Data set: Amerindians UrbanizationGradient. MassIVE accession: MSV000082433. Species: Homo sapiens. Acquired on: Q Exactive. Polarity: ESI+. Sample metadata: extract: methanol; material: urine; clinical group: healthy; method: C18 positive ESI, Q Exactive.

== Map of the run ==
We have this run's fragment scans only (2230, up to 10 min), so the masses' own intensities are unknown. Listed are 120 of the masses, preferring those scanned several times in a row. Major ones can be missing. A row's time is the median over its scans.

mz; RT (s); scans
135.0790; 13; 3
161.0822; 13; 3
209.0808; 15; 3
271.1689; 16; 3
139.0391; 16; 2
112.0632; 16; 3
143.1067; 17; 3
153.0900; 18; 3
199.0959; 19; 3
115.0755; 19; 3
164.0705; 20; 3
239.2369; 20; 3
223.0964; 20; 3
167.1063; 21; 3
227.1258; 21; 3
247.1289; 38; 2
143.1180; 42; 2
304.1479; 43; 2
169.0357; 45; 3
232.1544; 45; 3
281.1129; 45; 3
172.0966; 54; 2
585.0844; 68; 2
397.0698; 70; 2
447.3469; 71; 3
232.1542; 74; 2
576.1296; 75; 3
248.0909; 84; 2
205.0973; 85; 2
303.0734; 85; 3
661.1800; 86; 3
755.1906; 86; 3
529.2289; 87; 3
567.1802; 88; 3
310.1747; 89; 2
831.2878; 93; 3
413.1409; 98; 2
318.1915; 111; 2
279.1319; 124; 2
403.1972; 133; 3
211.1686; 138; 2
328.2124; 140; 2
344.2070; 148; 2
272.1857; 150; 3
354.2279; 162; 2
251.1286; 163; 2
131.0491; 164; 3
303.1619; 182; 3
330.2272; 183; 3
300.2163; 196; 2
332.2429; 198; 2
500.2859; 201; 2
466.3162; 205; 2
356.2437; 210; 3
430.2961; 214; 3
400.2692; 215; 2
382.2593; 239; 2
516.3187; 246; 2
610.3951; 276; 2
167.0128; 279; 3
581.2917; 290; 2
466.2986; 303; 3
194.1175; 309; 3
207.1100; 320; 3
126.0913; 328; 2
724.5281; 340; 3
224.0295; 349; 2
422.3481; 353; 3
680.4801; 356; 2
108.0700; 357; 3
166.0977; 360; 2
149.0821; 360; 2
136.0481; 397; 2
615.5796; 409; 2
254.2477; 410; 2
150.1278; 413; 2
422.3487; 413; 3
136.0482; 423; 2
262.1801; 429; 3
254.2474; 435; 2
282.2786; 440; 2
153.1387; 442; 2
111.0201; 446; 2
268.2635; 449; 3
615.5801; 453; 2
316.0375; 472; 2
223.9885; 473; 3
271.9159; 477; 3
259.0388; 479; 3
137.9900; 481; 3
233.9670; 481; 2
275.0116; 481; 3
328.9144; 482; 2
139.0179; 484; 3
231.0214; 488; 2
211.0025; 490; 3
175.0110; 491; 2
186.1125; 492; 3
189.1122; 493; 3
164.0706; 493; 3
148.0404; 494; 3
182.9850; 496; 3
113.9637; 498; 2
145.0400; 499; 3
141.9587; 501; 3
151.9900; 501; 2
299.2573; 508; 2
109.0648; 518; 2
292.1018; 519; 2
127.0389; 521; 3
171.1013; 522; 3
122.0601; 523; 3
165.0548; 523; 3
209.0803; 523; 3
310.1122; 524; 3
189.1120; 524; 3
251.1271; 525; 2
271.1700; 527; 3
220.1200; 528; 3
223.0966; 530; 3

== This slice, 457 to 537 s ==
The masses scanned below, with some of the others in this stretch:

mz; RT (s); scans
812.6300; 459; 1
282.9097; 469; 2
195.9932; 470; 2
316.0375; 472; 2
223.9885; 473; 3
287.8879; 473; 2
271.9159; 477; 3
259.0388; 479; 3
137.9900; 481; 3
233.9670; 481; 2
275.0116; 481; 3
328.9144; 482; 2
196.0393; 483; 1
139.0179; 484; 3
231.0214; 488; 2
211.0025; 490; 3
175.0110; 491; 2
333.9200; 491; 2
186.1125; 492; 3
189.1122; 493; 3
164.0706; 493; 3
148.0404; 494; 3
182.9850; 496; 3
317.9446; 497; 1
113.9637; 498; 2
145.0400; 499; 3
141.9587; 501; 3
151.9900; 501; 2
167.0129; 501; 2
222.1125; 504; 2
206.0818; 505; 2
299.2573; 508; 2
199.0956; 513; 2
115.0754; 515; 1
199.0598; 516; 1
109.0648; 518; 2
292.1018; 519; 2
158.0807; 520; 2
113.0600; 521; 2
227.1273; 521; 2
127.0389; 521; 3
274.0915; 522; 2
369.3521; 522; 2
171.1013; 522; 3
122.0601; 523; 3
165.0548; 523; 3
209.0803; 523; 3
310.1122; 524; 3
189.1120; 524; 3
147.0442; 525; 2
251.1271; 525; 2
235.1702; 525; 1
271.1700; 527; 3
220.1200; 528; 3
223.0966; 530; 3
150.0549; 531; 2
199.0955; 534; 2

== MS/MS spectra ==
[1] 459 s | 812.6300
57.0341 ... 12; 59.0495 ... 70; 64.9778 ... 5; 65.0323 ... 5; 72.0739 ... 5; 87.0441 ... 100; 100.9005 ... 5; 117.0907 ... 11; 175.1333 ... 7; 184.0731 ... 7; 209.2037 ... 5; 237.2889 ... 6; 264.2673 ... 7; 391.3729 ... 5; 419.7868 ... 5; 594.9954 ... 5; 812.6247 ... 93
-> Small ions: 87.0441 C4H7O2+, 59.0495 C3H7O+, 57.0341 C3H5O+. No formula scored well. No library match.

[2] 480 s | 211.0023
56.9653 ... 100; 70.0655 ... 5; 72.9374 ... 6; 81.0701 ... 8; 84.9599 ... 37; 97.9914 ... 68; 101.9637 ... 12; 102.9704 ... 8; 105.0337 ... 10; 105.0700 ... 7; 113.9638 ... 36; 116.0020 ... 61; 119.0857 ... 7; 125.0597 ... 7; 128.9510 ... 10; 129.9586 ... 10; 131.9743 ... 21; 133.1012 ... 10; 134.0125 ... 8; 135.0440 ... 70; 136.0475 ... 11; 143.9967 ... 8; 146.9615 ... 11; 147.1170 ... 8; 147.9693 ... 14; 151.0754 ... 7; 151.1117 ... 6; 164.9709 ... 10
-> No formula scored well. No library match.

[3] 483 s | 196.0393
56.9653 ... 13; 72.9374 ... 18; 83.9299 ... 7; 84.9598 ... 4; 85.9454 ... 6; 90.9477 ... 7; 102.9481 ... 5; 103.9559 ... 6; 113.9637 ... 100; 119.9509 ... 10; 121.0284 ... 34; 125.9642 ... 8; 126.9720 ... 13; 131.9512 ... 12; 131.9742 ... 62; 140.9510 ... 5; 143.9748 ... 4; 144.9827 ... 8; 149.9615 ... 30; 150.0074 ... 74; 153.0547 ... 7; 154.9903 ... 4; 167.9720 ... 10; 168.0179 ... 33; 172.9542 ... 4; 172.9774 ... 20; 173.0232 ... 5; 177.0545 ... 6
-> Likely inorganic or metal-containing ion.

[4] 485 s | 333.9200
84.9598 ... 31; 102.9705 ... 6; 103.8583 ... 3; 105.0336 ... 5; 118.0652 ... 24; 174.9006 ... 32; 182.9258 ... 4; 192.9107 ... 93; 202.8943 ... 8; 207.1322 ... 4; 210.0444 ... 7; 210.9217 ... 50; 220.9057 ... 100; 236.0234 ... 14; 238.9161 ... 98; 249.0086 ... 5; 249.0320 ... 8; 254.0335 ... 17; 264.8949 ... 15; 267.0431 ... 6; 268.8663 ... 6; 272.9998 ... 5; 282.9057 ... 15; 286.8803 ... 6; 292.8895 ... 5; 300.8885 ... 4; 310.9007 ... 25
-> Likely inorganic or metal-containing ion.

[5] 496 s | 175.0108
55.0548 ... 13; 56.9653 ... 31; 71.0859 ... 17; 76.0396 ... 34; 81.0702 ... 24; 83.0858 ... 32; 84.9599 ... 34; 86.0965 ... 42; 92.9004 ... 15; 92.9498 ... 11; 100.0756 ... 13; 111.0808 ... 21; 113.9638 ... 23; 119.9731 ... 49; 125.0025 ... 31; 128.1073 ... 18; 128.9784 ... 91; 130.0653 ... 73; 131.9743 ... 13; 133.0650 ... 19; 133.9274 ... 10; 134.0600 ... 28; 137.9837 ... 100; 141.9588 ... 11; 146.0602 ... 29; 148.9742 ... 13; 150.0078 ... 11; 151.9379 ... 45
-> No formula scored well. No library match.

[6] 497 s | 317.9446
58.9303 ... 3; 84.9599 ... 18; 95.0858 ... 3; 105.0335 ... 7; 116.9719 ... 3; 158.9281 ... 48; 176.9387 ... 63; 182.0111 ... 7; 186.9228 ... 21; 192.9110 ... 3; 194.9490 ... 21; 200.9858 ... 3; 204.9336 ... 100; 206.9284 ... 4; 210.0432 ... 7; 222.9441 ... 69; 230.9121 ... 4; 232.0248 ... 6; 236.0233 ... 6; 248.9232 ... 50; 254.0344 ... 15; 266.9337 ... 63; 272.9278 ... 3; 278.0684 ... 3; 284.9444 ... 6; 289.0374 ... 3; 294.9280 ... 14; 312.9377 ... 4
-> Likely inorganic or metal-containing ion.

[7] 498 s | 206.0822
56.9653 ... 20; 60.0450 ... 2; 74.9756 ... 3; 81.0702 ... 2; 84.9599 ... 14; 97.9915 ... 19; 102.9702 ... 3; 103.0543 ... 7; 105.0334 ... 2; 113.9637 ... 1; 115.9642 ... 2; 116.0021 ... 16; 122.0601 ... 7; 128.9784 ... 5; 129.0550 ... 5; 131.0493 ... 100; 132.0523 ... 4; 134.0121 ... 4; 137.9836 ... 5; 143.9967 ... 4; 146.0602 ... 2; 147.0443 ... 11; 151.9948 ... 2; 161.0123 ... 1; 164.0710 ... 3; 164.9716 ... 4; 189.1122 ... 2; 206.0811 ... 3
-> Composition C11H12NO3+; not identified further. A better scan would help confirm this.
Assigned peaks:
206.0811: C11H12NO3+ precursor
147.0443: C9H7O2+ (C2H5NO lost)
131.0493: C9H7O+ (C2H5NO2 lost)
129.0550: C6H9O3+ (C5H3N lost)
122.0601: C7H8NO+ (C4H4O2 lost)
103.0543: C8H7+

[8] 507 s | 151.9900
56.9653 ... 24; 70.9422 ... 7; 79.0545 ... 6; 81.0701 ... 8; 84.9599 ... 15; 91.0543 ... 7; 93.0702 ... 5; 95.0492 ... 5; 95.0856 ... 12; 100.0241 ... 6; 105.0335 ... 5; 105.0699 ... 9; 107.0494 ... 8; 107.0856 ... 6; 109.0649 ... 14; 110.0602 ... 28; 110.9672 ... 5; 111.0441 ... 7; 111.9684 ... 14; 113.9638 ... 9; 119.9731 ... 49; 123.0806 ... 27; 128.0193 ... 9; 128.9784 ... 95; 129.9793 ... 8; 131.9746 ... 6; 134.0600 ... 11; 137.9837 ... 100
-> No formula scored well. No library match.

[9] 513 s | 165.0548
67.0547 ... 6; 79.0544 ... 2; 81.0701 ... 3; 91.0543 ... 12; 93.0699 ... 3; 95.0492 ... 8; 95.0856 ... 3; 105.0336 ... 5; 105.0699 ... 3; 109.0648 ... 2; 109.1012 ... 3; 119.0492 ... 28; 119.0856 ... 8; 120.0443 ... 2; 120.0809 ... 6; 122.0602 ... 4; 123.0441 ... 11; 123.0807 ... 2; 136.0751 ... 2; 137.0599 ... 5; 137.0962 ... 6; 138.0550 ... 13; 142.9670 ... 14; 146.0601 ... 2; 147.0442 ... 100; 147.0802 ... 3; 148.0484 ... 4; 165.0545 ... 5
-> Composition C9H9O3+; not identified further. Possibly formed in the source.
Assigned peaks:
165.0545: C9H9O3+ precursor
147.0442: C9H7O2+ (H2O lost)
137.0599: C8H9O2+ (CO lost)
123.0441: C7H7O2+ (C2H2O lost)
119.0492: C8H7O+ (CH2O2 lost)
105.0336: C7H5O+ (C2H4O2 lost)
95.0492: C6H7O+ (C3H2O2 lost)
91.0543: C7H7+ (C2H2O3 lost)
67.0547: C5H7+ (C4H2O3 lost)

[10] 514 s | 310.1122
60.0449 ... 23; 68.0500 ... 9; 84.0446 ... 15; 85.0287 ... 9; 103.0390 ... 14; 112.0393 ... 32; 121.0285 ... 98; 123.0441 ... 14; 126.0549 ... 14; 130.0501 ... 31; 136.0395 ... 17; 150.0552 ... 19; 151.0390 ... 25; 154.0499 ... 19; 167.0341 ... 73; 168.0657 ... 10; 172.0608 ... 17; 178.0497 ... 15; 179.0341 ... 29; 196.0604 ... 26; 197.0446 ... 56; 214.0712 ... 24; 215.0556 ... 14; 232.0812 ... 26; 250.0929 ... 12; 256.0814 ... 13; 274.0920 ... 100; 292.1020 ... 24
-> [M+H]+, C11H19NO9, CC(=O)NC1C(O)CC(O)(C(=O)O)OC1C(O)C(O)CO, N-acetylneuraminate [level 2] The isomer Aceneuramic acid (CC(=O)NC(C(O)CC(=O)C(=O)O)C(O)C(O)C(O)CO) fits about as well.
Assigned peaks:
292.1020: C11H18NO8+ (H2O lost)
274.0920: C11H16NO7+ (2 H2O lost)
256.0814: C11H14NO6+ (3 H2O lost)
250.0929: C9H16NO7+ (C2H4O2 lost)
232.0812: C9H14NO6+ (C2H6O3 lost)
215.0556: C9H11O6+
214.0712: C9H12NO5+
197.0446: C9H9O5+
196.0604: C9H10NO4+
179.0341: C9H7O4+
178.0497: C9H8NO3+
172.0608: C7H10NO4+
168.0657: C8H10NO3+
167.0341: C8H7O4+
154.0499: C7H8NO3+
151.0390: C8H7O3+
150.0552: C8H8NO2+
136.0395: C7H6NO2+
130.0501: C5H8NO3+
126.0549: C6H8NO2+
123.0441: C7H7O2+
121.0285: C7H5O2+
112.0393: C5H6NO2+
103.0390: C4H7O3+
85.0287: C4H5O2+
84.0446: C4H6NO+
68.0500: C4H6N+
60.0449: C2H6NO+

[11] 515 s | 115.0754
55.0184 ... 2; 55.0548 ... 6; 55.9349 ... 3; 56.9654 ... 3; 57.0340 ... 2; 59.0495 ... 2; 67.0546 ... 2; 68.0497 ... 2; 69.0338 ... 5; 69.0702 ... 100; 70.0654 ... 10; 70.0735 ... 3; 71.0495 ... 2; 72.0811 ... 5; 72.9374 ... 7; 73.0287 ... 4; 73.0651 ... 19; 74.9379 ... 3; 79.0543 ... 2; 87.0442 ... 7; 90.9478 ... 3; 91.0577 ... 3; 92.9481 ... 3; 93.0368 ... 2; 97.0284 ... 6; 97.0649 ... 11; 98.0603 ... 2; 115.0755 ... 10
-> Likely formula C6H10O2 ([M+H]+, ion C6H11O2+).
Chance of each structure for C6H10O2 [M+H]+:
Caprolactone, O=C1CCCCCO1 16%
5-Hexanolide, CC1CCCC(=O)O1 5%
Gamma-Caprolactone, CCC1CCC(=O)O1 4%
not listed 75%
Assigned peaks:
115.0755: C6H11O2+ precursor
97.0649: C6H9O+ (H2O lost)
87.0442: C4H7O2+ (C2H4 lost)
73.0651: C4H9O+ (C2H2O lost)
69.0702: C5H9+ (CH2O2 lost)
69.0338: C4H5O+ (C2H6O lost)
55.0548: C4H7+ (C2H4O2 lost)

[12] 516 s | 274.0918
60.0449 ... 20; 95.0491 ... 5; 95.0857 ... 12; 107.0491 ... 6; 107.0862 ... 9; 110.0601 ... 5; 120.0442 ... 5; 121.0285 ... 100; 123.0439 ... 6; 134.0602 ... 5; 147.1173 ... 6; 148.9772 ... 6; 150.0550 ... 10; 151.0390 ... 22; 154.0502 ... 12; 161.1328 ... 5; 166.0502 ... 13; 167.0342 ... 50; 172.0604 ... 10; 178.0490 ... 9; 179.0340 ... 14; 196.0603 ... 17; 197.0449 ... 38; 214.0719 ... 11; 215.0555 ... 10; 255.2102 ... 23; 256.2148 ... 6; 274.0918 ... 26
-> Elutes with scan 10, and together they fit one molecule, C11H19NO9, as [M+H]+ there and [M+H-2H2O]+ here. The ion is then C11H16NO7+.
Assigned peaks:
274.0918: C11H16NO7+ precursor
215.0555: C9H11O6+ (C2H5NO lost)
214.0719: C9H12NO5+ (C2H4O2 lost)
197.0449: C9H9O5+ (C2H7NO2 lost)
196.0603: C9H10NO4+ (C2H6O3 lost)
179.0340: C9H7O4+
178.0490: C9H8NO3+
172.0604: C7H10NO4+
167.0342: C8H7O4+
166.0502: C8H8NO3+
154.0502: C7H8NO3+
151.0390: C8H7O3+
150.0550: C8H8NO2+
134.0602: C8H8NO+
123.0439: C7H7O2+
121.0285: C7H5O2+
120.0442: C7H6NO+
110.0601: C6H8NO+
107.0862: C8H11+
107.0491: C7H7O+
95.0857: C7H11+
95.0491: C6H7O+
60.0449: C2H6NO+

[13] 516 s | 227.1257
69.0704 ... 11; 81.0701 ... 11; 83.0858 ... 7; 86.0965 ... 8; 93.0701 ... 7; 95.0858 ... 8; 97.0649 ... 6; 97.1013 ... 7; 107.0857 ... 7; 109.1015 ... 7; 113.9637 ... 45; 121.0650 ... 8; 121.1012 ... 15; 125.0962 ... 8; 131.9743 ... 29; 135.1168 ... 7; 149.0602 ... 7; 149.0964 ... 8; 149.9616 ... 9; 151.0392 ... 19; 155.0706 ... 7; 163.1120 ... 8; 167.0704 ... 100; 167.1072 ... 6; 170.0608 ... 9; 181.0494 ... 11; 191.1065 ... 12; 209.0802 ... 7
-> Composition C12H19O4+; not identified further.
Assigned peaks:
191.1065: C12H15O2+ (2 H2O lost)
167.1072: C10H15O2+ (C2H4O2 lost)
167.0704: C9H11O3+ (C3H8O lost)
163.1120: C11H15O+ (CH2O2 + H2O lost)
155.0706: C8H11O3+ (C4H8O lost)
149.0964: C10H13O+ (C2H6O3 lost)
149.0602: C9H9O2+
135.1168: C10H15+ (C2H4O4 lost)
125.0962: C8H13O+
121.1012: C9H13+
121.0650: C8H9O+
109.1015: C8H13+
107.0857: C8H11+
97.1013: C7H13+
97.0649: C6H9O+
95.0858: C7H11+
93.0701: C7H9+
83.0858: C6H11+
81.0701: C6H9+
69.0704: C5H9+

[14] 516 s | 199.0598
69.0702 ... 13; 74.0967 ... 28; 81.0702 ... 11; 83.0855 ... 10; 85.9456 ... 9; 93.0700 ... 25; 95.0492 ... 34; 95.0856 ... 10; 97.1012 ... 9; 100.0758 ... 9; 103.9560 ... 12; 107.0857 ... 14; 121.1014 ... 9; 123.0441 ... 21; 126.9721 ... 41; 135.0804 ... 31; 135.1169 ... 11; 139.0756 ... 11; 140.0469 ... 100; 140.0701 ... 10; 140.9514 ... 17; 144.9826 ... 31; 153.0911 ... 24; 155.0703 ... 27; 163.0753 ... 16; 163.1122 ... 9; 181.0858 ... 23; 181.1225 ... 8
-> Likely formula C9H10O5 ([M+H]+, ion C9H11O5+).
Chance of each structure for C9H10O5 [M+H]+:
Syringic acid, COc1cc(C(=O)O)cc(OC)c1O 19%
3-Hydroxy-4,5-dimethoxybenzoic acid, COc1cc(C(=O)O)cc(O)c1OC 16%
not listed 65%
Assigned peaks:
155.0703: C8H11O3+ (CO2 lost)
140.0469: C7H8O3+•
123.0441: C7H7O2+ (C2H4O3 lost)
95.0492: C6H7O+
93.0700: C7H9+
83.0855: C6H11+
81.0702: C6H9+
69.0702: C5H9+

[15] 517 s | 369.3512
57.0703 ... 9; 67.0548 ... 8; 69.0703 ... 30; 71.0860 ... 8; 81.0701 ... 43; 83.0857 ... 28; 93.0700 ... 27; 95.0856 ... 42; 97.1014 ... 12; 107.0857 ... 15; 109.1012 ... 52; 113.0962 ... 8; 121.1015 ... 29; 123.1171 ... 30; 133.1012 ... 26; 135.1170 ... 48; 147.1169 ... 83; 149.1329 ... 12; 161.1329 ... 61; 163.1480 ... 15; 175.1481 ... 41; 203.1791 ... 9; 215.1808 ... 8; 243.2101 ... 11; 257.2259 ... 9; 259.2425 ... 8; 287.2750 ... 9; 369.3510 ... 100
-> Composition C27H45+; not identified further.
Assigned peaks:
369.3510: C27H45+ precursor
259.2425: C19H31+
257.2259: C19H29+
243.2101: C18H27+
203.1791: C15H23+
175.1481: C13H19+
163.1480: C12H19+
161.1329: C12H17+
149.1329: C11H17+
147.1169: C11H15+
135.1170: C10H15+
133.1012: C10H13+
123.1171: C9H15+
121.1015: C9H13+
109.1012: C8H13+
107.0857: C8H11+
97.1014: C7H13+
95.0856: C7H11+
93.0700: C7H9+
83.0857: C6H11+
81.0701: C6H9+
71.0860: C5H11+
69.0703: C5H9+
67.0548: C5H7+
57.0703: C4H9+

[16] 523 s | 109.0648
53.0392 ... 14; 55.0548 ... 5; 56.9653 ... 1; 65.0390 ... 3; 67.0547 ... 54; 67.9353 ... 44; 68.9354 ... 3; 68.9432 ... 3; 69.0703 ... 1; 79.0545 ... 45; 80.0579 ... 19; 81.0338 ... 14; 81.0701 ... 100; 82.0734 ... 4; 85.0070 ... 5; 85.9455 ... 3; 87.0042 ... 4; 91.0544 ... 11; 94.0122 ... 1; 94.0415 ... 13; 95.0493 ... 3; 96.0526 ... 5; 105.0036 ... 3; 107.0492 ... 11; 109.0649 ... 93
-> Composition C7H9O+; not identified further.
Assigned peaks:
109.0649: C7H9O+ precursor
94.0415: C6H6O+•
91.0544: C7H7+ (H2O lost)
81.0701: C6H9+ (CO lost)
81.0338: C5H5O+ (C2H4 lost)
79.0545: C6H7+ (CH2O lost)
67.0547: C5H7+ (C2H2O lost)
55.0548: C4H7+ (C3H2O lost)
53.0392: C4H5+ (C3H4O lost)

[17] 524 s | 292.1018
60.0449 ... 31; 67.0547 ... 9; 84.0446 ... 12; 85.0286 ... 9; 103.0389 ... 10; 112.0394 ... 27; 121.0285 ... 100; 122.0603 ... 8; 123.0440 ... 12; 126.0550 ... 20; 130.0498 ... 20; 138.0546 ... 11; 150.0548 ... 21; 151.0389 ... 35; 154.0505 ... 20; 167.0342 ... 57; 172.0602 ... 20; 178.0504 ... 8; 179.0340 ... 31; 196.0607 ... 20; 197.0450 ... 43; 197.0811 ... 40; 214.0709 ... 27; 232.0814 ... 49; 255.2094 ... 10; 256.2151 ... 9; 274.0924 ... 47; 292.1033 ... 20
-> Composition C11H18NO8+; not identified further.
Assigned peaks:
292.1033: C11H18NO8+ precursor
274.0924: C11H16NO7+ (H2O lost)
232.0814: C9H14NO6+ (C2H4O2 lost)
214.0709: C9H12NO5+ (C2H6O3 lost)
197.0811: C10H13O4+ (CH5NO4 lost)
197.0450: C9H9O5+
196.0607: C9H10NO4+
179.0340: C9H7O4+
178.0504: C9H8NO3+
172.0602: C7H10NO4+
167.0342: C8H7O4+
154.0505: C7H8NO3+
151.0389: C8H7O3+
150.0548: C8H8NO2+
138.0546: C7H8NO2+
130.0498: C5H8NO3+
126.0550: C6H8NO2+
123.0440: C7H7O2+
122.0603: C7H8NO+
121.0285: C7H5O2+
112.0394: C5H6NO2+
103.0389: C4H7O3+
85.0286: C4H5O2+
84.0446: C4H6NO+
67.0547: C5H7+
60.0449: C2H6NO+

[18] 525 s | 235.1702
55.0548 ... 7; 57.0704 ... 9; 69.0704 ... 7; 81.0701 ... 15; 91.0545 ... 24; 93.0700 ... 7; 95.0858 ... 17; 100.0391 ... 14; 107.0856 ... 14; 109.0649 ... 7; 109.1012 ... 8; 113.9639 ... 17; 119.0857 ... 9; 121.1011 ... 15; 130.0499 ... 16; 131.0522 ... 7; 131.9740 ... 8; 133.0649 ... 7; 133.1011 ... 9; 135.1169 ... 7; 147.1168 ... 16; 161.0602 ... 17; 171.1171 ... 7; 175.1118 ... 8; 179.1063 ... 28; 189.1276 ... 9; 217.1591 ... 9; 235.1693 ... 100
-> Likely formula C15H22O2 ([M+H]+, ion C15H23O2+).
Chance of each structure:
7-methylidene-10-oxo-4-propan-2-ylundec-5-enoic acid, C=C(C=CC(CCC(=O)O)C(C)C)CCC(C)=O as [M+H-H2O]+ 7%
Polygodial, CC1(C)CCCC2(C)C(C=O)C(C=O)=CCC12 as [M+H]+ 6%
not listed 87%
Assigned peaks:
235.1693: C15H23O2+ precursor
217.1591: C15H21O+ (H2O lost)
189.1276: C13H17O+ (C2H6O lost)
179.1063: C11H15O2+ (C4H8 lost)
175.1118: C12H15O+ (C3H8O lost)
171.1171: C13H15+
147.1168: C11H15+ (C4H8O2 lost)
135.1169: C10H15+
133.1011: C10H13+
133.0649: C9H9O+
121.1011: C9H13+
119.0857: C9H11+
109.1012: C8H13+
109.0649: C7H9O+
107.0856: C8H11+
95.0858: C7H11+
93.0700: C7H9+
91.0545: C7H7+
81.0701: C6H9+
69.0704: C5H9+
57.0704: C4H9+
55.0548: C4H7+

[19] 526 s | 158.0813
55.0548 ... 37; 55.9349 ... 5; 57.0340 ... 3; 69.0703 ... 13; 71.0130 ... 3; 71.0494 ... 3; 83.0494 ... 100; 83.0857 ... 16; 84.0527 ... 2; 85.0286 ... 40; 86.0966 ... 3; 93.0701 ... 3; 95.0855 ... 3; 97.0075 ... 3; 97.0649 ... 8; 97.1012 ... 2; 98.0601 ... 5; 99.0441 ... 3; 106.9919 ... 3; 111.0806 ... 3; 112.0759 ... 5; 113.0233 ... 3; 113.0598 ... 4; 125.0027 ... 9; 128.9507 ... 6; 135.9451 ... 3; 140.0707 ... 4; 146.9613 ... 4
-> Composition C7H12NO3+; not identified further.
Assigned peaks:
140.0707: C7H10NO2+ (H2O lost)
113.0598: C6H9O2+ (CH3NO lost)
112.0759: C6H10NO+ (CH2O2 lost)
98.0601: C5H8NO+ (C2H4O2 lost)
97.0649: C6H9O+ (CH3NO2 lost)
85.0286: C4H5O2+ (C3H7NO lost)
83.0857: C6H11+ (CHNO3 lost)
83.0494: C5H7O+ (C2H5NO2 lost)
69.0703: C5H9+ (C2H3NO3 lost)
55.0548: C4H7+

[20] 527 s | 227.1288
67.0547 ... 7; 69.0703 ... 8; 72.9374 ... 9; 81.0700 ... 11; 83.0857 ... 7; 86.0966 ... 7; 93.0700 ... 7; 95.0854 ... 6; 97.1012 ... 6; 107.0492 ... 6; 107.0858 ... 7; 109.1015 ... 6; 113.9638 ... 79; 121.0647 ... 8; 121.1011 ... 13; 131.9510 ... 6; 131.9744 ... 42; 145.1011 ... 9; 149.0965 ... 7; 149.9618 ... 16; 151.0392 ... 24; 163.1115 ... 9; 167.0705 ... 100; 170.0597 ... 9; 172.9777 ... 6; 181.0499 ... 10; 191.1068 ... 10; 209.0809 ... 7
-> Tentative composition C12H19O4+. A better scan would help confirm this. Much of the strong signal is not assigned to this ion.

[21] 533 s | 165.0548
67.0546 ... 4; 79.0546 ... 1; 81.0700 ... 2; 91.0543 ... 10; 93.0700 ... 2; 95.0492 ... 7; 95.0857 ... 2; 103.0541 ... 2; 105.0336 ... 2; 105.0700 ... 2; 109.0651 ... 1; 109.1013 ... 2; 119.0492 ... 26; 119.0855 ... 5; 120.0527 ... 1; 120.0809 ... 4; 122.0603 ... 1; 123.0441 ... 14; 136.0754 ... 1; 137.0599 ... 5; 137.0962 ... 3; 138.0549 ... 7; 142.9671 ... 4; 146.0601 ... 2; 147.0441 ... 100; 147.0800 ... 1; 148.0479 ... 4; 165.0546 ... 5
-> Composition C9H9O3+; not identified further. Possibly formed in the source.
Assigned peaks:
165.0546: C9H9O3+ precursor
147.0441: C9H7O2+ (H2O lost)
137.0599: C8H9O2+ (CO lost)
123.0441: C7H7O2+ (C2H2O lost)
119.0492: C8H7O+ (CH2O2 lost)
95.0492: C6H7O+ (C3H2O2 lost)
91.0543: C7H7+ (C2H2O3 lost)
67.0546: C5H7+ (C4H2O3 lost)

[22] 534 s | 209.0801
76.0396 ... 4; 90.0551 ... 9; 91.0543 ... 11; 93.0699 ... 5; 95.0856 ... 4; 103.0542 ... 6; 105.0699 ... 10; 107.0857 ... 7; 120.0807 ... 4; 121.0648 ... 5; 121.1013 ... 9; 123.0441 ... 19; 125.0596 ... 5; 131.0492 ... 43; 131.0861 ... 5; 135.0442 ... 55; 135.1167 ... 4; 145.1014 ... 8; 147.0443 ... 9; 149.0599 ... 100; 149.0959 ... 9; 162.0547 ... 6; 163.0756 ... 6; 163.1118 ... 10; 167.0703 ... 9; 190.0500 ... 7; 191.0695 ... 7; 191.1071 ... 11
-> Composition C11H13O4+; not identified further.
Assigned peaks:
191.0695: C11H11O3+ (H2O lost)
167.0703: C9H11O3+ (C2H2O lost)
163.0756: C10H11O2+ (CH2O2 lost)
149.0599: C9H9O2+ (C2H4O2 lost)
147.0443: C9H7O2+ (C2H6O2 lost)
135.0442: C8H7O2+ (C3H6O2 lost)
131.0861: C10H11+ (CH2O4 lost)
131.0492: C9H7O+ (C2H6O3 lost)
125.0596: C7H9O2+ (C4H4O2 lost)
123.0441: C7H7O2+ (C4H6O2 lost)
121.1013: C9H13+ (C2O4 lost)
121.0648: C8H9O+ (C3H4O3 lost)
107.0857: C8H11+
105.0699: C8H9+
103.0542: C8H7+
95.0856: C7H11+
93.0699: C7H9+
91.0543: C7H7+

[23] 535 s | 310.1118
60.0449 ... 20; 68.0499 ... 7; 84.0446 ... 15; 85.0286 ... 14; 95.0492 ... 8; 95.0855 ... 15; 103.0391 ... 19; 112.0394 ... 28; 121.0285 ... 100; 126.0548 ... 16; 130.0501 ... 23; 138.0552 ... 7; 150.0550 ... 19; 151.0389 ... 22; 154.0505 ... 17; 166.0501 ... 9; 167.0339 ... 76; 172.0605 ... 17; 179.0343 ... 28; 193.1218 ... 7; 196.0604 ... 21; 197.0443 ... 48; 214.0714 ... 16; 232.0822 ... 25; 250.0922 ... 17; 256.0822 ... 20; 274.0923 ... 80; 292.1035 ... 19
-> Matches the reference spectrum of N-acetylneuraminate. Formula C11H19NO9, ion [M+H]+, structure CC(=O)NC1C(O)CC(O)(C(=O)O)OC1C(O)C(O)CO. Alternative with the same formula: Aceneuramic acid (CC(=O)NC(C(O)CC(=O)C(=O)O)C(O)C(O)C(O)CO).
Assigned peaks:
292.1035: C11H18NO8+ (H2O lost)
274.0923: C11H16NO7+ (2 H2O lost)
256.0822: C11H14NO6+ (3 H2O lost)
250.0922: C9H16NO7+ (C2H4O2 lost)
232.0822: C9H14NO6+ (C2H6O3 lost)
214.0714: C9H12NO5+
197.0443: C9H9O5+
196.0604: C9H10NO4+
179.0343: C9H7O4+
172.0605: C7H10NO4+
167.0339: C8H7O4+
166.0501: C8H8NO3+
154.0505: C7H8NO3+
151.0389: C8H7O3+
150.0550: C8H8NO2+
138.0552: C7H8NO2+
130.0501: C5H8NO3+
126.0548: C6H8NO2+
121.0285: C7H5O2+
112.0394: C5H6NO2+
103.0391: C4H7O3+
95.0492: C6H7O+
85.0286: C4H5O2+
84.0446: C4H6NO+
68.0499: C4H6N+
60.0449: C2H6NO+

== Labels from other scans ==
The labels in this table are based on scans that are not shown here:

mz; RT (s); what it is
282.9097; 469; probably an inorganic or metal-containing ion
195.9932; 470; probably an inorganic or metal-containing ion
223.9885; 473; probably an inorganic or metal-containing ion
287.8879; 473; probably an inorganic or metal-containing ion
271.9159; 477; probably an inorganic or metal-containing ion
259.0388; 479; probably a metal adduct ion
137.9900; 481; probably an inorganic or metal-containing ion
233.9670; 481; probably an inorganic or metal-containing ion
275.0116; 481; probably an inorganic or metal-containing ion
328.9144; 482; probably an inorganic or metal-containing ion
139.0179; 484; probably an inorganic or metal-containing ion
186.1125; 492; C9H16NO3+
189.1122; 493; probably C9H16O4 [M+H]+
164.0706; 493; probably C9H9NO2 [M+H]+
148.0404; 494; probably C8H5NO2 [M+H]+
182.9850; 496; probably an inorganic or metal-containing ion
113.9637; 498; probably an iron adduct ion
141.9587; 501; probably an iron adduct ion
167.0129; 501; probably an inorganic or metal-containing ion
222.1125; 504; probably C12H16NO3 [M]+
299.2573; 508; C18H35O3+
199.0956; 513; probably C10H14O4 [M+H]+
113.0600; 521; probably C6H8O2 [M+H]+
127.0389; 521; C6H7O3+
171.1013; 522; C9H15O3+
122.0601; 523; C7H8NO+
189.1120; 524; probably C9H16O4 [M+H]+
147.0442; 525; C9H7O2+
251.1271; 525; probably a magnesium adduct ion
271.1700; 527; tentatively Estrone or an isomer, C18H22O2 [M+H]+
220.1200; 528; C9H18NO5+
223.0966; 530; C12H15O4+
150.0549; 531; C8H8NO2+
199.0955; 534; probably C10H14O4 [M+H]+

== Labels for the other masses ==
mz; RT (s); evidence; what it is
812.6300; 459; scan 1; unassigned
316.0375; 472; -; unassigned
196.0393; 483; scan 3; probably an inorganic or metal-containing ion
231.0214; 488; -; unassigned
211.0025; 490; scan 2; unassigned
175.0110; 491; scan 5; unassigned
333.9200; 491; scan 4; probably an inorganic or metal-containing ion
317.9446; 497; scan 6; probably an inorganic or metal-containing ion
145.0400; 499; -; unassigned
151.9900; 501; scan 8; unassigned
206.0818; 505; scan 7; probably C11H12NO3+
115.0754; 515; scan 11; probably C6H10O2 [M+H]+
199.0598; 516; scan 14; probably C9H10O5 [M+H]+
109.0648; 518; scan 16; C7H9O+
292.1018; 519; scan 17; C11H18NO8+
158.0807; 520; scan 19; C7H12NO3+
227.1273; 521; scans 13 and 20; C12H19O4+
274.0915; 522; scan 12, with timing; probably [M+H-2H2O]+ of the molecule that gives 310.1122 (putatively N-acetylneuraminate or an isomer)
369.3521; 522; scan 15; C27H45+
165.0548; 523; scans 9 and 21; C9H9O3+
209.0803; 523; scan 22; C11H13O4+
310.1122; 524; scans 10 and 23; putatively N-acetylneuraminate or an isomer, C11H19NO9 [M+H]+
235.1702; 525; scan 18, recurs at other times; probably C15H22O2 [M+H]+ (perhaps background, or a peak's tail)

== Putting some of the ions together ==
- At 524 s, 2 masses probably come from one molecule, putatively N-acetylneuraminate or an isomer (C11H19NO9): 310.1122 [M+H]+ and 274.0915 [M+H-2H2O]+.